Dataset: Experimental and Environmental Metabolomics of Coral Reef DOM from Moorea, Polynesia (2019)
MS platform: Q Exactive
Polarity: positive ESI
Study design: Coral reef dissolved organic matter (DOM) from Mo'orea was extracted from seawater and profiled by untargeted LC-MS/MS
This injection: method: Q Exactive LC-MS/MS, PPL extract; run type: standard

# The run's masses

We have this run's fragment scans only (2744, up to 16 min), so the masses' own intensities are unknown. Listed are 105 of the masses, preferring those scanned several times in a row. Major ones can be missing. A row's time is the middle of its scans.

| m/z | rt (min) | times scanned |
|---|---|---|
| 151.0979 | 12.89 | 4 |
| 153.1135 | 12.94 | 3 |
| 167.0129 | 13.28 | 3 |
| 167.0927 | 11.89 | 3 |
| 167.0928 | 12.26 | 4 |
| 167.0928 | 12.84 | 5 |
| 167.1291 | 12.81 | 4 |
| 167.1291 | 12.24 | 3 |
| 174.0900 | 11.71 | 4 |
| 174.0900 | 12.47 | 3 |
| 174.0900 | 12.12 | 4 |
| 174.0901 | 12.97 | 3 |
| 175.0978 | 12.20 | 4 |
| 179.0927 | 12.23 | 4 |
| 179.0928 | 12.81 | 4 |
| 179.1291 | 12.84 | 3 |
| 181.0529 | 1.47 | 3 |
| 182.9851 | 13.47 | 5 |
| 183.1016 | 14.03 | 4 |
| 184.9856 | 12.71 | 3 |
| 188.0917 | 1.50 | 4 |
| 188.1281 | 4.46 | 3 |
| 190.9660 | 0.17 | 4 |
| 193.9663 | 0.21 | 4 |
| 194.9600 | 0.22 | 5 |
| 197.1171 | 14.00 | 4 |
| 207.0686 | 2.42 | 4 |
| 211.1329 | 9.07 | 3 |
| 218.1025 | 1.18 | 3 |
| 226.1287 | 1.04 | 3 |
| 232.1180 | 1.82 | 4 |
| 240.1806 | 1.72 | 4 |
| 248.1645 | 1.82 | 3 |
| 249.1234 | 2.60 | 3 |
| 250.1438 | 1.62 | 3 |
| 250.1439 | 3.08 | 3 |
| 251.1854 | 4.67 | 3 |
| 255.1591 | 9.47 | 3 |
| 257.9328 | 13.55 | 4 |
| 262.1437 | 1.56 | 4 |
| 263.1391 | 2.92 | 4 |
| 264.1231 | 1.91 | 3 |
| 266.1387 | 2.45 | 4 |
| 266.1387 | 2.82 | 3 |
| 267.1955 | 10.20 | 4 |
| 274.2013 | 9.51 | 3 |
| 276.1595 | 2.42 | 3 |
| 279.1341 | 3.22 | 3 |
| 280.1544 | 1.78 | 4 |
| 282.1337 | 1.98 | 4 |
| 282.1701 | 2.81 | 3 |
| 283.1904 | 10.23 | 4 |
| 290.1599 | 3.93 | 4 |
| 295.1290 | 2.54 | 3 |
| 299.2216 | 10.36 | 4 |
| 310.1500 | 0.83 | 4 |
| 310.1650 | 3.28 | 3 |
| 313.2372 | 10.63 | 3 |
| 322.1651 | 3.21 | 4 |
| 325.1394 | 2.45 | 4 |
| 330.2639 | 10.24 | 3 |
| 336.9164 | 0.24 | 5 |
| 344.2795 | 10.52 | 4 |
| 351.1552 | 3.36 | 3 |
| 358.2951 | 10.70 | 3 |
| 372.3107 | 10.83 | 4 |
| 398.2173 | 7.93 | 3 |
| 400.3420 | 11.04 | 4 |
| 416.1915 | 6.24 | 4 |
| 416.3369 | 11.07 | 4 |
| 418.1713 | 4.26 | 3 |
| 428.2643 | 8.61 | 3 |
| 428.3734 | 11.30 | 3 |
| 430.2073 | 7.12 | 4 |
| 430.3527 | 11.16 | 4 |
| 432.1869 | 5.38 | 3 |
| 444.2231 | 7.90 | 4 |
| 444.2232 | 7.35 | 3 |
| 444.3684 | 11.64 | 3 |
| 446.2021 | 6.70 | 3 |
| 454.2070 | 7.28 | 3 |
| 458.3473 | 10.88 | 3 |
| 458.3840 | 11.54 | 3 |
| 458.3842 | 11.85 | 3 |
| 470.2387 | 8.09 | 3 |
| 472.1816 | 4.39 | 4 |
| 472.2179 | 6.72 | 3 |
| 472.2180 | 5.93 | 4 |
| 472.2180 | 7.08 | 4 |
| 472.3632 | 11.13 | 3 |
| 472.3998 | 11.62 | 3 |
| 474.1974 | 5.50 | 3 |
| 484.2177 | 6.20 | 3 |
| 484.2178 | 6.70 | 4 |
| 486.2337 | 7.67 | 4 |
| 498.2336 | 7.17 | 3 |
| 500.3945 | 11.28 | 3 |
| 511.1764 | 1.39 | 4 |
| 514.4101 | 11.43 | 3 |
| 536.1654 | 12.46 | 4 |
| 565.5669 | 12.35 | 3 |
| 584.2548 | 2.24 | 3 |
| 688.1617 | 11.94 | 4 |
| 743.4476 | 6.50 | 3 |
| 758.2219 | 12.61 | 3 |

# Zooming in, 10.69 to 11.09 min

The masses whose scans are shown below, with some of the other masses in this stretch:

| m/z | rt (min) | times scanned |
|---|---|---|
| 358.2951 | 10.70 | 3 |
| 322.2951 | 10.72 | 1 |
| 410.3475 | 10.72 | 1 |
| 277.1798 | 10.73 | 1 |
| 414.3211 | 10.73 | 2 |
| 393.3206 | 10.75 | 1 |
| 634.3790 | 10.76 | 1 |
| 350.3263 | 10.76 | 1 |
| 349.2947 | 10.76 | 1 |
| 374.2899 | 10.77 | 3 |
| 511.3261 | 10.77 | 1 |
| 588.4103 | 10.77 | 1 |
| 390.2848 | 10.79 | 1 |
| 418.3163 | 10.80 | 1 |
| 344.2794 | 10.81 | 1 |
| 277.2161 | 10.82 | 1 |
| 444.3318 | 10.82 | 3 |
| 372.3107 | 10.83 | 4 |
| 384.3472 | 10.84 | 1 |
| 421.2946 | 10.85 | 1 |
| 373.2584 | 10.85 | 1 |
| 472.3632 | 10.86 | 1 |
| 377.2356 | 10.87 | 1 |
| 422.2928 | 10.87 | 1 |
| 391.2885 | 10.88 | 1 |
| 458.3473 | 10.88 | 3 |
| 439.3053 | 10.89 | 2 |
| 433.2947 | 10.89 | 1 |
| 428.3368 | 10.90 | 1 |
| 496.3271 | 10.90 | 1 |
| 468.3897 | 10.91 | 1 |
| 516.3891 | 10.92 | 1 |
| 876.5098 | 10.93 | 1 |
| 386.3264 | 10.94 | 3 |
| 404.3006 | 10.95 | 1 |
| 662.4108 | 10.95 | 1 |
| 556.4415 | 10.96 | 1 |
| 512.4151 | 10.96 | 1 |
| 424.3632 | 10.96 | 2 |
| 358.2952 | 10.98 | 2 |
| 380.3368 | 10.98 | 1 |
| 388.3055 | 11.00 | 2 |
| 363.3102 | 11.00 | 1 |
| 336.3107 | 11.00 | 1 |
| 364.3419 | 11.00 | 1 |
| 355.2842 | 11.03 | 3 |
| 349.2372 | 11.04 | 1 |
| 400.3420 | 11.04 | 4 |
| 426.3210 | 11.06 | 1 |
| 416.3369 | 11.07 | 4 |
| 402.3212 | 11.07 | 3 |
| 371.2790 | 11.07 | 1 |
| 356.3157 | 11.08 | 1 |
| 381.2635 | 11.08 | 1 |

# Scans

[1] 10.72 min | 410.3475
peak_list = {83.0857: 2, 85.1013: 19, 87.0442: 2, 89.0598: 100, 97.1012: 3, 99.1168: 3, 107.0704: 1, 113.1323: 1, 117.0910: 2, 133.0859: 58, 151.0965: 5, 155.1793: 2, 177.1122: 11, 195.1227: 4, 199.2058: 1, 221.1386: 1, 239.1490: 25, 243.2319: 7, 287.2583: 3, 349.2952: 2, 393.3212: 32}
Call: [M+NH4]+ of C21H44O6; a weak lead is 2-[2-[2-[2-(2-undecoxyethoxy)ethoxy]ethoxy]ethoxy]ethanol, CCCCCCCCCCCOCCOCCOCCOCCOCCO or something close to it. Likely class: Organooxygen compounds.
Peak assignments:
- m/z 85.1013 C6H13+
- m/z 151.0965 C6H15O4+
- m/z 239.1490 C10H23O6+
- m/z 393.3212 C21H45O6+ (loss of NH3)

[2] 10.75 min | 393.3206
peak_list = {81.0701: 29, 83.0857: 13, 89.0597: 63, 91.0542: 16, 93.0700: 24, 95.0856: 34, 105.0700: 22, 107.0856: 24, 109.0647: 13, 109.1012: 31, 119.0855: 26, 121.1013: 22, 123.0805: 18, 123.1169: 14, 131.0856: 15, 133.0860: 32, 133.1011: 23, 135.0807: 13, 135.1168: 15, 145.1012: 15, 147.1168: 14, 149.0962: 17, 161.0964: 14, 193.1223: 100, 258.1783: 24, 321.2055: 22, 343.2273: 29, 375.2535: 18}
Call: Elutes with scan 1, and the two masses fit one molecule, C21H44O6, as [M+NH4]+ there and [M+H]+ here. That would make the ion C21H45O6+.
Peak assignments:
- m/z 81.0701 C6H9+
- m/z 83.0857 C6H11+
- m/z 91.0542 C7H7+
- m/z 93.0700 C7H9+
- m/z 95.0856 C7H11+
- m/z 105.0700 C8H9+
- m/z 107.0856 C8H11+
- m/z 109.0647 C7H9O+
- m/z 109.1012 C8H13+
- m/z 119.0855 C9H11+
- m/z 121.1013 C9H13+
- m/z 123.0805 C8H11O+
- m/z 123.1169 C9H15+
- m/z 131.0856 C10H11+
- m/z 133.1011 C10H13+
- m/z 135.0807 C9H11O+
- m/z 135.1168 C10H15+
- m/z 145.1012 C11H13+
- m/z 147.1168 C11H15+
- m/z 149.0962 C10H13O+
- m/z 161.0964 C11H13O+
- m/z 193.1223 C12H17O2+

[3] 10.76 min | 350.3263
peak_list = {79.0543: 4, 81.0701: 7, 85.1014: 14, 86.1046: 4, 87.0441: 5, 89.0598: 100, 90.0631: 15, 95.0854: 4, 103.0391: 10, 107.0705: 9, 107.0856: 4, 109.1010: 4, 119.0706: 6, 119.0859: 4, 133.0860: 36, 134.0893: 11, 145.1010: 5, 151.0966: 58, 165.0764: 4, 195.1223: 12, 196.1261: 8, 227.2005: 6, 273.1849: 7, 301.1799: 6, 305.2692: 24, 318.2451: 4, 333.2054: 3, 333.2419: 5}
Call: [M+NH4]+ of C19H40O4; a weak lead is 2-[2-(2-tridecoxyethoxy)ethoxy]ethanol, CCCCCCCCCCCCCOCCOCCOCCO or something close to it. Likely class: Organooxygen compounds.
Peak assignments:
- m/z 81.0701 C6H9+
- m/z 85.1014 C6H13+
- m/z 87.0441 C4H7O2+
- m/z 103.0391 C4H7O3+
- m/z 107.0705 C4H11O3+
- m/z 107.0856 C8H11+
- m/z 109.1010 C8H13+
- m/z 119.0706 C5H11O3+
- m/z 119.0859 C9H11+
- m/z 151.0966 C6H15O4+
- m/z 305.2692 C17H37O4+ (loss of C2H7N)

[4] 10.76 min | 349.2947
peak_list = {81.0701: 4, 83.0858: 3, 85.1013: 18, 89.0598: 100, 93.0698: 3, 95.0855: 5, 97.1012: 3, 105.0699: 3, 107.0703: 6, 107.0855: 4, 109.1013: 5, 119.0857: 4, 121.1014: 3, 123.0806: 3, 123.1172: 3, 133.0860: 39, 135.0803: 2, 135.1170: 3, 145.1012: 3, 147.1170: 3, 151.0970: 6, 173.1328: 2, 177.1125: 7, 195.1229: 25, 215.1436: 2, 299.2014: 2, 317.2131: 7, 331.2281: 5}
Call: [M+H]+ of C19H40O5; a weak lead is 2-[2-[2-(2-undecoxyethoxy)ethoxy]ethoxy]ethanol, CCCCCCCCCCCOCCOCCOCCOCCO or something close to it. Likely class: Organooxygen compounds.
Peak assignments:
- m/z 81.0701 C6H9+
- m/z 85.1013 C6H13+
- m/z 95.0855 C7H11+
- m/z 107.0703 C4H11O3+
- m/z 107.0855 C8H11+
- m/z 109.1013 C8H13+
- m/z 151.0970 C6H15O4+
- m/z 195.1229 C8H19O5+

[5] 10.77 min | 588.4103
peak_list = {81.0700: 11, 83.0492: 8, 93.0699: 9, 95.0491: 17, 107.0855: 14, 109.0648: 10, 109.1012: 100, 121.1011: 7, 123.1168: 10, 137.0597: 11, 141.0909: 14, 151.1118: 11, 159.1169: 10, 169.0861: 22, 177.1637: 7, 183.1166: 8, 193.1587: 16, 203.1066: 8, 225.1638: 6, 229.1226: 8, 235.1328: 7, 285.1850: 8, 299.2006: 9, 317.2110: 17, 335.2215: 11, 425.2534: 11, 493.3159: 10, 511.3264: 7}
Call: Ion C31H58NO9+, likely [M+NH4]+ of C31H54O9; structure open.
Peak assignments:
- m/z 81.0700 C6H9+
- m/z 83.0492 C5H7O+
- m/z 93.0699 C7H9+
- m/z 95.0491 C6H7O+
- m/z 107.0855 C8H11+
- m/z 109.0648 C7H9O+
- m/z 109.1012 C8H13+
- m/z 121.1011 C9H13+
- m/z 123.1168 C9H15+
- m/z 137.0597 C8H9O2+
- m/z 141.0909 C8H13O2+
- m/z 151.1118 C10H15O+
- m/z 159.1169 C12H15+
- m/z 169.0861 C9H13O3+
- m/z 177.1637 C13H21+
- m/z 183.1166 C14H15+
- m/z 193.1587 C13H21O+
- m/z 203.1066 C13H15O2+
- m/z 225.1638 C17H21+
- m/z 229.1226 C15H17O2+
- m/z 235.1328 C14H19O3+
- m/z 285.1850 C19H25O2+
- m/z 299.2006 C20H27O2+
- m/z 317.2110 C20H29O3+
- m/z 493.3159 C28H45O7+
- m/z 511.3264 C28H47O8+

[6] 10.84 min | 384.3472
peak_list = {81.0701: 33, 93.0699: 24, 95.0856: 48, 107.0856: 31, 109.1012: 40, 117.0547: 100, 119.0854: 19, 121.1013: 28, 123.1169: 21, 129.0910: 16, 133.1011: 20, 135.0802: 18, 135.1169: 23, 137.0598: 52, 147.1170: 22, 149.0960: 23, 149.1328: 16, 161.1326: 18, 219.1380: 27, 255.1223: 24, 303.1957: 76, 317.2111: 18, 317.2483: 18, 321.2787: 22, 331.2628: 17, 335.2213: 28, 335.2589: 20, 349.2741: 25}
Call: Tentative composition C23H46NO3+. A better scan would help confirm this.
Peak assignments:
- m/z 81.0701 C6H9+
- m/z 93.0699 C7H9+
- m/z 95.0856 C7H11+
- m/z 107.0856 C8H11+
- m/z 109.1012 C8H13+
- m/z 117.0547 C5H9O3+
- m/z 119.0854 C9H11+
- m/z 121.1013 C9H13+
- m/z 123.1169 C9H15+
- m/z 129.0910 C7H13O2+
- m/z 133.1011 C10H13+
- m/z 135.0802 C9H11O+
- m/z 135.1169 C10H15+
- m/z 137.0598 C8H9O2+
- m/z 147.1170 C11H15+
- m/z 149.0960 C10H13O+
- m/z 149.1328 C11H17+
- m/z 161.1326 C12H17+
- m/z 321.2787 C21H37O2+

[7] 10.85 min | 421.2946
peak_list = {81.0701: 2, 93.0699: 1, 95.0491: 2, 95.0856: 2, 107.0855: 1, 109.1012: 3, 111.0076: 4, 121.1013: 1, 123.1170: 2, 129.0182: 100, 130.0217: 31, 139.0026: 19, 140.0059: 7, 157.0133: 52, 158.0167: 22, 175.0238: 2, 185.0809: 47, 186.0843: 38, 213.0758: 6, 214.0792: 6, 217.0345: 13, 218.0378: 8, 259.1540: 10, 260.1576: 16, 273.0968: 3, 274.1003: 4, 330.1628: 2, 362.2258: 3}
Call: Ion formula C25H41O5+; adduct and structure open. Likely class: Prenol lipids. A better scan would help confirm this.
Peak assignments:
- m/z 129.0182 C5H5O4+
- m/z 157.0133 C6H5O5+
- m/z 185.0809 C9H13O4+
- m/z 213.0758 C10H13O5+
- m/z 259.1540 C13H23O5+

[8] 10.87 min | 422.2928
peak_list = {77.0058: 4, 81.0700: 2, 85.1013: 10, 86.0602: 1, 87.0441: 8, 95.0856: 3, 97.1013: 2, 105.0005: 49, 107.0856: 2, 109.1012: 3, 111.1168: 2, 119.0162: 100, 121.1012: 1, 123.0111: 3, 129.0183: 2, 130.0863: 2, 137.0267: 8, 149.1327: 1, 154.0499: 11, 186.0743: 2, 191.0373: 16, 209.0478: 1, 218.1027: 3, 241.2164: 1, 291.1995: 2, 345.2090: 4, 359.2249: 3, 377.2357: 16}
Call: Losses from the precursor: C2H7N to 377.2357. Fragments with one fitting formula: 154.0499 C7H8NO3+, 87.0441 C4H7O2+, 85.1013 C6H13+. Candidate ion formulas, none certain: C21H44NO5S+, score 0.26. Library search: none.

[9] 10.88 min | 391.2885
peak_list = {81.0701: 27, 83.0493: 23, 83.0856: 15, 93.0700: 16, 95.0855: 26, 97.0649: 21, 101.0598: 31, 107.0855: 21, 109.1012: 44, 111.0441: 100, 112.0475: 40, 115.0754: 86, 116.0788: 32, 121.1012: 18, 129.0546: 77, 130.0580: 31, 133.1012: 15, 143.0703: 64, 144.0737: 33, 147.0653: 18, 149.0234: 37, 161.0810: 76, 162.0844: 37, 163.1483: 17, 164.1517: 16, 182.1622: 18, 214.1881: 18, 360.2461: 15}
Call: Losses from the precursor: CH5N to 360.2461. Fragments with one fitting formula: 163.1483 C12H19+, 161.0810 C7H13O4+, 147.0653 C6H11O4+, 143.0703 C7H11O3+, 133.1012 C10H13+, 129.0546 C6H9O3+, 121.1012 C9H13+, 115.0754 C6H11O2+, 111.0441 C6H7O2+, 109.1012 C8H13+, 107.0855 C8H11+, 101.0598 C5H9O2+, 97.0649 C6H9O+, 95.0855 C7H11+, 93.0700 C7H9+, 83.0856 C6H11+, 83.0493 C5H7O+, 81.0701 C6H9+. No formula scored well. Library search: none.

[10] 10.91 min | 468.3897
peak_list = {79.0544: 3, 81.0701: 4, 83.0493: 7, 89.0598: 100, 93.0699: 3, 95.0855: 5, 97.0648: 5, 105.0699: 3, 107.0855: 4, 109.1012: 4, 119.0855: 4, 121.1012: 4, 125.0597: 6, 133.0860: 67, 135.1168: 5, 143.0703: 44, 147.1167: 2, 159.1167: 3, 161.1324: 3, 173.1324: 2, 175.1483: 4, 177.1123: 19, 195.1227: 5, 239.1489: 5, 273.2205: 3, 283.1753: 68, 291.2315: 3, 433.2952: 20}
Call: Ion C24H54NO7+, likely [M+NH4]+ of C24H50O7; structure open. Likely class: Organooxygen compounds.
Candidates for C24H50O7 [M+NH4]+, with the chance of each:
- 38% Hexaethylene glycol monododecyl ether, CCCCCCCCCCCCOCCOCCOCCOCCOCCOCCO
- 5% CCCCCCCCCCC(C)OCCOCCOCCOCCOCCOCCO (in silico)
- 57% none of these
Peak assignments:
- m/z 81.0701 C6H9+
- m/z 83.0493 C5H7O+
- m/z 95.0855 C7H11+
- m/z 97.0648 C6H9O+
- m/z 109.1012 C8H13+
- m/z 121.1012 C9H13+
- m/z 125.0597 C7H9O2+
- m/z 135.1168 C10H15+
- m/z 143.0703 C7H11O3+
- m/z 175.1483 C13H19+
- m/z 195.1227 C8H19O5+
- m/z 239.1489 C10H23O6+
- m/z 283.1753 C12H27O7+

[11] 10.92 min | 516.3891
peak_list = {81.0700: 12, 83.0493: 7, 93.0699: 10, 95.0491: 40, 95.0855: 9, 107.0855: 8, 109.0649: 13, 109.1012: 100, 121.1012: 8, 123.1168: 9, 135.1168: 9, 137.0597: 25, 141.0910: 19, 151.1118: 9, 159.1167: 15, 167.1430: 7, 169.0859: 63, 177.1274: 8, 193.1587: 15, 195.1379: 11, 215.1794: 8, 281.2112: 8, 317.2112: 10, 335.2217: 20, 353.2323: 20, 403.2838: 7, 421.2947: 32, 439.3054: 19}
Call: Ion C28H54NO7+, likely [M+NH4]+ of C28H50O7; structure open. A better scan would help confirm this.
Peak assignments:
- m/z 81.0700 C6H9+
- m/z 83.0493 C5H7O+
- m/z 93.0699 C7H9+
- m/z 95.0491 C6H7O+
- m/z 95.0855 C7H11+
- m/z 107.0855 C8H11+
- m/z 109.0649 C7H9O+
- m/z 109.1012 C8H13+
- m/z 121.1012 C9H13+
- m/z 123.1168 C9H15+
- m/z 135.1168 C10H15+
- m/z 137.0597 C8H9O2+
- m/z 141.0910 C8H13O2+
- m/z 151.1118 C10H15O+
- m/z 159.1167 C12H15+
- m/z 167.1430 C11H19O+
- m/z 169.0859 C9H13O3+
- m/z 177.1274 C12H17O+
- m/z 193.1587 C13H21O+
- m/z 195.1379 C12H19O2+
- m/z 215.1794 C16H23+
- m/z 281.2112 C17H29O3+
- m/z 403.2838 C25H39O4+
- m/z 421.2947 C25H41O5+
- m/z 439.3054 C25H43O6+

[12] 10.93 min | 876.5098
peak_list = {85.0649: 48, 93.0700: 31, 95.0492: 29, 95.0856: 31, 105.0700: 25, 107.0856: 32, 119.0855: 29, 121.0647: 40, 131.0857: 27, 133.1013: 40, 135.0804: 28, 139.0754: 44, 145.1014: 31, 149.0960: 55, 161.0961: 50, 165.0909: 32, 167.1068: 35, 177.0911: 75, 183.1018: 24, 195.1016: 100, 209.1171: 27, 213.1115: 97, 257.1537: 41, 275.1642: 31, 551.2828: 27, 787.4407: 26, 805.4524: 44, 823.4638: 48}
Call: [M+NH4]+ of C47H70O14; a weak lead is CC1=CC(C)CC2(C)CCC(O2)C23CCC(C)(CC(O2)C2OC(C)(CC2=O)C2OC4(CCCC(O4)C(C)C(=O)OC4CC(C5(O)OCCC(C)C5O)OC4C=C1)CCC2O)O3 or something close to it.
Peak assignments:
- m/z 85.0649 C5H9O+
- m/z 93.0700 C7H9+
- m/z 95.0492 C6H7O+
- m/z 95.0856 C7H11+
- m/z 105.0700 C8H9+
- m/z 107.0856 C8H11+
- m/z 119.0855 C9H11+
- m/z 121.0647 C8H9O+
- m/z 131.0857 C10H11+
- m/z 133.1013 C10H13+
- m/z 135.0804 C9H11O+
- m/z 139.0754 C8H11O2+
- m/z 145.1014 C11H13+
- m/z 149.0960 C10H13O+
- m/z 161.0961 C11H13O+
- m/z 165.0909 C10H13O2+
- m/z 167.1068 C10H15O2+
- m/z 177.0911 C11H13O2+
- m/z 183.1018 C10H15O3+
- m/z 195.1016 C11H15O3+
- m/z 209.1171 C12H17O3+
- m/z 213.1115 C11H17O4+
- m/z 257.1537 C17H21O2+
- m/z 275.1642 C17H23O3+
- m/z 787.4407 C47H63O10+
- m/z 805.4524 C47H65O11+
- m/z 823.4638 C47H67O12+ (loss of 2 H2O + NH3)

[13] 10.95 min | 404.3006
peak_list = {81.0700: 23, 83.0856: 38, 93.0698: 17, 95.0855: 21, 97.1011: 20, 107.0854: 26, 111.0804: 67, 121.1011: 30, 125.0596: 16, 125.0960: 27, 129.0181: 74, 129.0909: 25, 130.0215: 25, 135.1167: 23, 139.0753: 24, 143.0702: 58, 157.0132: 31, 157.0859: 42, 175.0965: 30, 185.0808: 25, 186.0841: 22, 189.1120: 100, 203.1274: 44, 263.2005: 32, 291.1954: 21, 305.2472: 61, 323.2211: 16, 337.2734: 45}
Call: Ion C21H42NO6+, likely [M+NH4]+ of C21H38O6; structure open.
Peak assignments:
- m/z 81.0700 C6H9+
- m/z 83.0856 C6H11+
- m/z 93.0698 C7H9+
- m/z 95.0855 C7H11+
- m/z 97.1011 C7H13+
- m/z 107.0854 C8H11+
- m/z 111.0804 C7H11O+
- m/z 121.1011 C9H13+
- m/z 125.0596 C7H9O2+
- m/z 125.0960 C8H13O+
- m/z 129.0181 C5H5O4+
- m/z 129.0909 C7H13O2+
- m/z 135.1167 C10H15+
- m/z 139.0753 C8H11O2+
- m/z 143.0702 C7H11O3+
- m/z 157.0132 C6H5O5+
- m/z 157.0859 C8H13O3+
- m/z 175.0965 C8H15O4+
- m/z 185.0808 C9H13O4+
- m/z 189.1120 C9H17O4+
- m/z 203.1274 C10H19O4+
- m/z 291.1954 C18H27O3+
- m/z 305.2472 C20H33O2+
- m/z 323.2211 C19H31O4+

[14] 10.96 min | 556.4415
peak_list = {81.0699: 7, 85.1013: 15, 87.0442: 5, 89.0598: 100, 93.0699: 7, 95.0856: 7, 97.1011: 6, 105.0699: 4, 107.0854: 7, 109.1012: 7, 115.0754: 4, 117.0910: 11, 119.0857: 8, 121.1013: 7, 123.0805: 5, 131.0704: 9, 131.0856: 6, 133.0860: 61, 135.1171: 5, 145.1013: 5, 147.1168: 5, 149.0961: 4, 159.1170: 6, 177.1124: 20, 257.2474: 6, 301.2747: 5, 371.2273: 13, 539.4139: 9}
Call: [M+NH4]+ of C28H58O9; a weak lead is Octaethylene glycol monododecyl ether, CCCCCCCCCCCCOCCOCCOCCOCCOCCOCCOCCOCCO or something close to it. Likely class: Organooxygen compounds.
Peak assignments:
- m/z 81.0699 C6H9+
- m/z 85.1013 C6H13+
- m/z 87.0442 C4H7O2+
- m/z 89.0598 C4H9O2+
- m/z 93.0699 C7H9+
- m/z 95.0856 C7H11+
- m/z 97.1011 C7H13+
- m/z 105.0699 C8H9+
- m/z 107.0854 C8H11+
- m/z 109.1012 C8H13+
- m/z 115.0754 C6H11O2+
- m/z 117.0910 C6H13O2+
- m/z 119.0857 C9H11+
- m/z 121.1013 C9H13+
- m/z 123.0805 C8H11O+
- m/z 131.0704 C6H11O3+
- m/z 131.0856 C10H11+
- m/z 133.0860 C6H13O3+
- m/z 135.1171 C10H15+
- m/z 145.1013 C11H13+
- m/z 147.1168 C11H15+
- m/z 149.0961 C10H13O+
- m/z 159.1170 C12H15+
- m/z 177.1124 C8H17O4+
- m/z 257.2474 C16H33O2+
- m/z 301.2747 C18H37O3+
- m/z 371.2273 C16H35O9+

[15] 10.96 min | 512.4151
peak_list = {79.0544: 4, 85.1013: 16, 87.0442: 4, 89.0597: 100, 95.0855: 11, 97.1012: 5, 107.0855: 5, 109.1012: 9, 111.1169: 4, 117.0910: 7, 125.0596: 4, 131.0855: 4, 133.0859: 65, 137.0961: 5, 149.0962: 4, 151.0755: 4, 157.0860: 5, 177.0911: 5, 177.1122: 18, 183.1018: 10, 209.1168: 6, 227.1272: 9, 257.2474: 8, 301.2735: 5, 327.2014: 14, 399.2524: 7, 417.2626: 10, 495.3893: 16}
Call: [M+NH4]+ of C26H54O8; a weak lead is Dodecylheptaglycol, CCCCCCCCCCCCOCCOCCOCCOCCOCCOCCOCCO or something close to it. Likely class: Organooxygen compounds.
Peak assignments:
- m/z 85.1013 C6H13+
- m/z 87.0442 C4H7O2+
- m/z 89.0597 C4H9O2+
- m/z 95.0855 C7H11+
- m/z 97.1012 C7H13+
- m/z 107.0855 C8H11+
- m/z 109.1012 C8H13+
- m/z 117.0910 C6H13O2+
- m/z 133.0859 C6H13O3+
- m/z 137.0961 C9H13O+
- m/z 151.0755 C9H11O2+
- m/z 157.0860 C8H13O3+
- m/z 177.0911 C11H13O2+
- m/z 177.1122 C8H17O4+
- m/z 183.1018 C10H15O3+
- m/z 209.1168 C12H17O3+
- m/z 227.1272 C12H19O4+
- m/z 257.2474 C16H33O2+
- m/z 327.2014 C14H31O8+
- m/z 495.3893 C26H55O8+ (loss of NH3)

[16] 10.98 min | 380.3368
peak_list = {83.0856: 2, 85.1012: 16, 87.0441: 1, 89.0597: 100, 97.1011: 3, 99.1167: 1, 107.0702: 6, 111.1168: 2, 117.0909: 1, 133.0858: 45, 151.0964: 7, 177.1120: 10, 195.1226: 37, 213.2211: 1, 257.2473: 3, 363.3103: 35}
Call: Likely 3,6,9,12-Tetraoxatetracosan-1-ol, CCCCCCCCCCCCOCCOCCOCCOCCO or a close isomer (C20H42O5, [M+NH4]+). Likely class: Organooxygen compounds.
Peak assignments:
- m/z 85.1012 C6H13+
- m/z 107.0702 C4H11O3+
- m/z 151.0964 C6H15O4+
- m/z 195.1226 C8H19O5+
- m/z 363.3103 C20H43O5+ (loss of NH3)

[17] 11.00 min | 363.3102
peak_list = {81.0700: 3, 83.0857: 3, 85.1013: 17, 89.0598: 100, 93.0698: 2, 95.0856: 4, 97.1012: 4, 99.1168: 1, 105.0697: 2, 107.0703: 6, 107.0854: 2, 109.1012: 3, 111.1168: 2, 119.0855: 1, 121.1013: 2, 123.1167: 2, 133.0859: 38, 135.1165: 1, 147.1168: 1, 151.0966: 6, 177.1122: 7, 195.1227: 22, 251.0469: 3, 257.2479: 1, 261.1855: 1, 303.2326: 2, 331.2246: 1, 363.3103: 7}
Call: Appears at about the same time as scan 16, and the two masses fit one molecule, C20H42O5, as [M+NH4]+ there and [M+H]+ here. [M+H]+ of C20H42O5; a weak lead is 3,6,9,12-Tetraoxatetracosan-1-ol, CCCCCCCCCCCCOCCOCCOCCOCCO or something close to it. Likely class: Organooxygen compounds.
Candidates for C20H42O5 [M+H]+, with the chance of each:
- 30% 3,6,9,12-Tetraoxatetracosan-1-ol, CCCCCCCCCCCCOCCOCCOCCOCCO
- 3% 2-[2-[2-[2-(3-methylundecoxy)ethoxy]ethoxy]ethoxy]ethanol, CCCCCCCCC(C)CCOCCOCCOCCOCCO
- 67% none of these
Peak assignments:
- m/z 85.1013 C6H13+
- m/z 107.0703 C4H11O3+
- m/z 151.0966 C6H15O4+
- m/z 195.1227 C8H19O5+
- m/z 363.3103 C20H43O5+ (precursor)

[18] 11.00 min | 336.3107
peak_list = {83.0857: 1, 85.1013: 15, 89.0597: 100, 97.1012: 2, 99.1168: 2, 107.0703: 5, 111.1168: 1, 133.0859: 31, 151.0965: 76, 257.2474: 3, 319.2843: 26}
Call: Likely Triethylene Glycol Monododecyl Ether, CCCCCCCCCCCCOCCOCCOCCO or a close isomer (C18H38O4, [M+NH4]+). Likely class: Organooxygen compounds.
Peak assignments:
- m/z 85.1013 C6H13+
- m/z 107.0703 C4H11O3+
- m/z 151.0965 C6H15O4+
- m/z 319.2843 C18H39O4+ (loss of NH3)

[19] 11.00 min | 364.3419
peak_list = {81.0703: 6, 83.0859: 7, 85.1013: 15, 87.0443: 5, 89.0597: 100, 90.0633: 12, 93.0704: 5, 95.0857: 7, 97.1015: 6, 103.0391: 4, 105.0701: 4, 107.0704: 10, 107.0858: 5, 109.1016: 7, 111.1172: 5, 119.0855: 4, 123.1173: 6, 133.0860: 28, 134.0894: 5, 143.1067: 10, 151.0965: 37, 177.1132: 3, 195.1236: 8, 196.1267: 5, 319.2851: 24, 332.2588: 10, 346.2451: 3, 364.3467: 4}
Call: Ion C20H46NO4+, likely [M+NH4]+ of C20H42O4; structure open. Likely class: Organooxygen compounds.
Candidates for C20H42O4 [M+NH4]+, with the chance of each:
- 52% 2-[2-(2-tetradecoxyethoxy)ethoxy]ethanol, CCCCCCCCCCCCCCOCCOCCOCCO
- 48% none of these
Peak assignments:
- m/z 81.0703 C6H9+
- m/z 83.0859 C6H11+
- m/z 85.1013 C6H13+
- m/z 87.0443 C4H7O2+
- m/z 93.0704 C7H9+
- m/z 95.0857 C7H11+
- m/z 97.1015 C7H13+
- m/z 103.0391 C4H7O3+
- m/z 105.0701 C8H9+
- m/z 107.0704 C4H11O3+
- m/z 107.0858 C8H11+
- m/z 109.1016 C8H13+
- m/z 111.1172 C8H15+
- m/z 119.0855 C9H11+
- m/z 123.1173 C9H15+
- m/z 143.1067 C8H15O2+
- m/z 151.0965 C6H15O4+
- m/z 319.2851 C18H39O4+ (loss of C2H7N)

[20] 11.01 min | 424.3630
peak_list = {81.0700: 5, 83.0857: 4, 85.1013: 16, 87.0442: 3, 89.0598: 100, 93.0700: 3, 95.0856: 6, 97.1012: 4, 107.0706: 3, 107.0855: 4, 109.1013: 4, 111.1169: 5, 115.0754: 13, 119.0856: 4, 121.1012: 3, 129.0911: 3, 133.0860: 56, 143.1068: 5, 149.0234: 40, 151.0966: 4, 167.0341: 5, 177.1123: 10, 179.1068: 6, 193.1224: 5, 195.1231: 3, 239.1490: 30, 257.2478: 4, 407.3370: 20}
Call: Likely Laureth-5, CCCCCCCCCCCCOCCOCCOCCOCCOCCO or a close isomer (C22H46O6, [M+NH4]+). Likely class: Organooxygen compounds.
Peak assignments:
- m/z 81.0700 C6H9+
- m/z 85.1013 C6H13+
- m/z 95.0856 C7H11+
- m/z 97.1012 C7H13+
- m/z 107.0855 C8H11+
- m/z 109.1013 C8H13+
- m/z 111.1169 C8H15+
- m/z 115.0754 C6H11O2+
- m/z 119.0856 C9H11+
- m/z 143.1068 C8H15O2+
- m/z 151.0966 C6H15O4+
- m/z 179.1068 C11H15O2+
- m/z 193.1224 C12H17O2+
- m/z 239.1490 C10H23O6+
- m/z 407.3370 C22H47O6+ (loss of NH3)

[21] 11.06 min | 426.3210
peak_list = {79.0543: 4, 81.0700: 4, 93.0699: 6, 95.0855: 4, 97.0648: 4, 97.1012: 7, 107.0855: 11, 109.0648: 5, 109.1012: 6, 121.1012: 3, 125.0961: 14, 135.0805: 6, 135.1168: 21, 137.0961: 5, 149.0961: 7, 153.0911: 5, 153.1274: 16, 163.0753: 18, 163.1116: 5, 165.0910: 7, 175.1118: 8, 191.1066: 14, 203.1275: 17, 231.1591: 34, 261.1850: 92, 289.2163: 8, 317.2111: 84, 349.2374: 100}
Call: Tentative composition C24H44NO5+.
Peak assignments:
- m/z 79.0543 C6H7+
- m/z 81.0700 C6H9+
- m/z 93.0699 C7H9+
- m/z 97.0648 C6H9O+
- m/z 97.1012 C7H13+
- m/z 107.0855 C8H11+
- m/z 109.0648 C7H9O+
- m/z 109.1012 C8H13+
- m/z 125.0961 C8H13O+
- m/z 135.0805 C9H11O+
- m/z 135.1168 C10H15+
- m/z 137.0961 C9H13O+
- m/z 149.0961 C10H13O+
- m/z 153.0911 C9H13O2+
- m/z 153.1274 C10H17O+
- m/z 163.0753 C10H11O2+
- m/z 163.1116 C11H15O+
- m/z 165.0910 C10H13O2+
- m/z 175.1118 C12H15O+
- m/z 191.1066 C12H15O2+
- m/z 203.1275 C10H19O4+
- m/z 231.1591 C12H23O4+
- m/z 349.2374 C21H33O4+

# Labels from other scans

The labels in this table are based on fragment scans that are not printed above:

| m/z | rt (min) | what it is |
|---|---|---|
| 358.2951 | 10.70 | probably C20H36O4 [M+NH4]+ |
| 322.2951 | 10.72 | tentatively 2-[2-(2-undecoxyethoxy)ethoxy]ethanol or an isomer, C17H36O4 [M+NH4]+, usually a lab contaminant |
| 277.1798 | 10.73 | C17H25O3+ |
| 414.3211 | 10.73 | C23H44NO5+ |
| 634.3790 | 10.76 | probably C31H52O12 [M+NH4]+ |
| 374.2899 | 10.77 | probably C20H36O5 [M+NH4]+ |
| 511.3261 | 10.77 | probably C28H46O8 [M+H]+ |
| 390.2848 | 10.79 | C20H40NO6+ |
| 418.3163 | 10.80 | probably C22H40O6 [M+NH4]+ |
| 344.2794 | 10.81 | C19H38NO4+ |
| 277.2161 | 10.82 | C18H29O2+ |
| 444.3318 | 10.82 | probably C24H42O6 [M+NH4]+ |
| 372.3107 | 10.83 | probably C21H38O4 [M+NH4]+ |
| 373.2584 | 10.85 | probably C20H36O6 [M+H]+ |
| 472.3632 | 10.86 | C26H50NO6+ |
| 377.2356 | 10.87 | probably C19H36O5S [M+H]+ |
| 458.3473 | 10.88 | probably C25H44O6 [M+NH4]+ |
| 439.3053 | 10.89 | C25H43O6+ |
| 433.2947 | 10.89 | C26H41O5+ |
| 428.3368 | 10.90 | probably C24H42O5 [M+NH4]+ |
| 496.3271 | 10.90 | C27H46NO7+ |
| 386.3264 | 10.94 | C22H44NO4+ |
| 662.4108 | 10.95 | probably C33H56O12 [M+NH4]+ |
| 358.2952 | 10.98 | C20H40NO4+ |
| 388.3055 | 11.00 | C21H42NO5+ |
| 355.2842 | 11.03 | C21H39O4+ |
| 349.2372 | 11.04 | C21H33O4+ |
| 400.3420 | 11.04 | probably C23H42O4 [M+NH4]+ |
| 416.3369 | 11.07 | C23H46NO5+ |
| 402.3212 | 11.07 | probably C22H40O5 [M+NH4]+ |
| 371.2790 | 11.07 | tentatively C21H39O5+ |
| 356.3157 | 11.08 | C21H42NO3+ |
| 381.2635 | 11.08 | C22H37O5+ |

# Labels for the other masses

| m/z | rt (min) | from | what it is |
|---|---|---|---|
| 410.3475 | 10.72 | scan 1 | tentatively 2-[2-[2-[2-(2-undecoxyethoxy)ethoxy]ethoxy]ethoxy]ethanol or an isomer, C21H44O6 [M+NH4]+, usually a lab contaminant |
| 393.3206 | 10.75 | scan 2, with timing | probably [M+H]+ of the molecule that gives 410.3475 (C21H44O6), usually a lab contaminant |
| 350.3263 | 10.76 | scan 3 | tentatively 2-[2-(2-tridecoxyethoxy)ethoxy]ethanol or an isomer, C19H40O4 [M+NH4]+, usually a lab contaminant |
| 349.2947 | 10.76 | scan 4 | tentatively 2-[2-[2-(2-undecoxyethoxy)ethoxy]ethoxy]ethanol or an isomer, C19H40O5 [M+H]+, usually a lab contaminant |
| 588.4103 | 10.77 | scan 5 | probably C31H54O9 [M+NH4]+ |
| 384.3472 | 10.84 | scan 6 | tentatively C23H46NO3+ |
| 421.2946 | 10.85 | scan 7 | probably C25H41O5+ |
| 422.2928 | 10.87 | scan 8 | unassigned |
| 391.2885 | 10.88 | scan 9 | unassigned |
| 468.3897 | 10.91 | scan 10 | probably C24H50O7 [M+NH4]+, in a PEG-type series, so probably a contaminant |
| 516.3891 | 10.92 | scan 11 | probably C28H50O7 [M+NH4]+ |
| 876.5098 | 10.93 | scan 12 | tentatively CC1=CC(C)CC2(C)CCC(O2)C23CCC(C)(CC(O2)C2OC(C)(CC2=O)C2OC4(CCCC(O4)C(C)C(=O)OC4CC(C5(O)OCCC(C)C5O)OC4C=C1)CCC2O)O3 or an isomer, C47H70O14 [M+NH4]+ |
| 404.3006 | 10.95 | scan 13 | probably C21H38O6 [M+NH4]+, in a PEG-type series, so probably a contaminant |
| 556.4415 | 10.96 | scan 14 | tentatively Octaethylene glycol monododecyl ether or an isomer, C28H58O9 [M+NH4]+, usually a lab contaminant |
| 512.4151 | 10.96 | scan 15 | tentatively Dodecylheptaglycol or an isomer, C26H54O8 [M+NH4]+, usually a lab contaminant |
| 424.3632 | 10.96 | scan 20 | likely Laureth-5 or an isomer, C22H46O6 [M+NH4]+, usually a lab contaminant |
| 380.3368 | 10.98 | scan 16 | likely 3,6,9,12-Tetraoxatetracosan-1-ol or an isomer, C20H42O5 [M+NH4]+, usually a lab contaminant |
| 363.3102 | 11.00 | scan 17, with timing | probably [M+H]+ of the molecule that gives 380.3368 (likely 3,6,9,12-Tetraoxatetracosan-1-ol or an isomer), usually a lab contaminant |
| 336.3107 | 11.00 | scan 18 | likely Triethylene Glycol Monododecyl Ether or an isomer, C18H38O4 [M+NH4]+, usually a lab contaminant |
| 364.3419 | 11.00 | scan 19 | probably C20H42O4 [M+NH4]+, in a PEG-type series, so probably a contaminant |
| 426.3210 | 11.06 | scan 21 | tentatively C24H44NO5+ |

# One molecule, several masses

- At 10.72 min, 2 masses probably come from one molecule, tentatively 2-[2-[2-[2-(2-undecoxyethoxy)ethoxy]ethoxy]ethoxy]ethanol or an isomer (C21H44O6), usually a lab contaminant: 410.3475 [M+NH4]+ and 393.3206 [M+H]+.
- At 10.98 min, 2 masses probably come from one molecule, likely 3,6,9,12-Tetraoxatetracosan-1-ol or an isomer (C20H42O5), usually a lab contaminant: 380.3368 [M+NH4]+ and 363.3102 [M+H]+.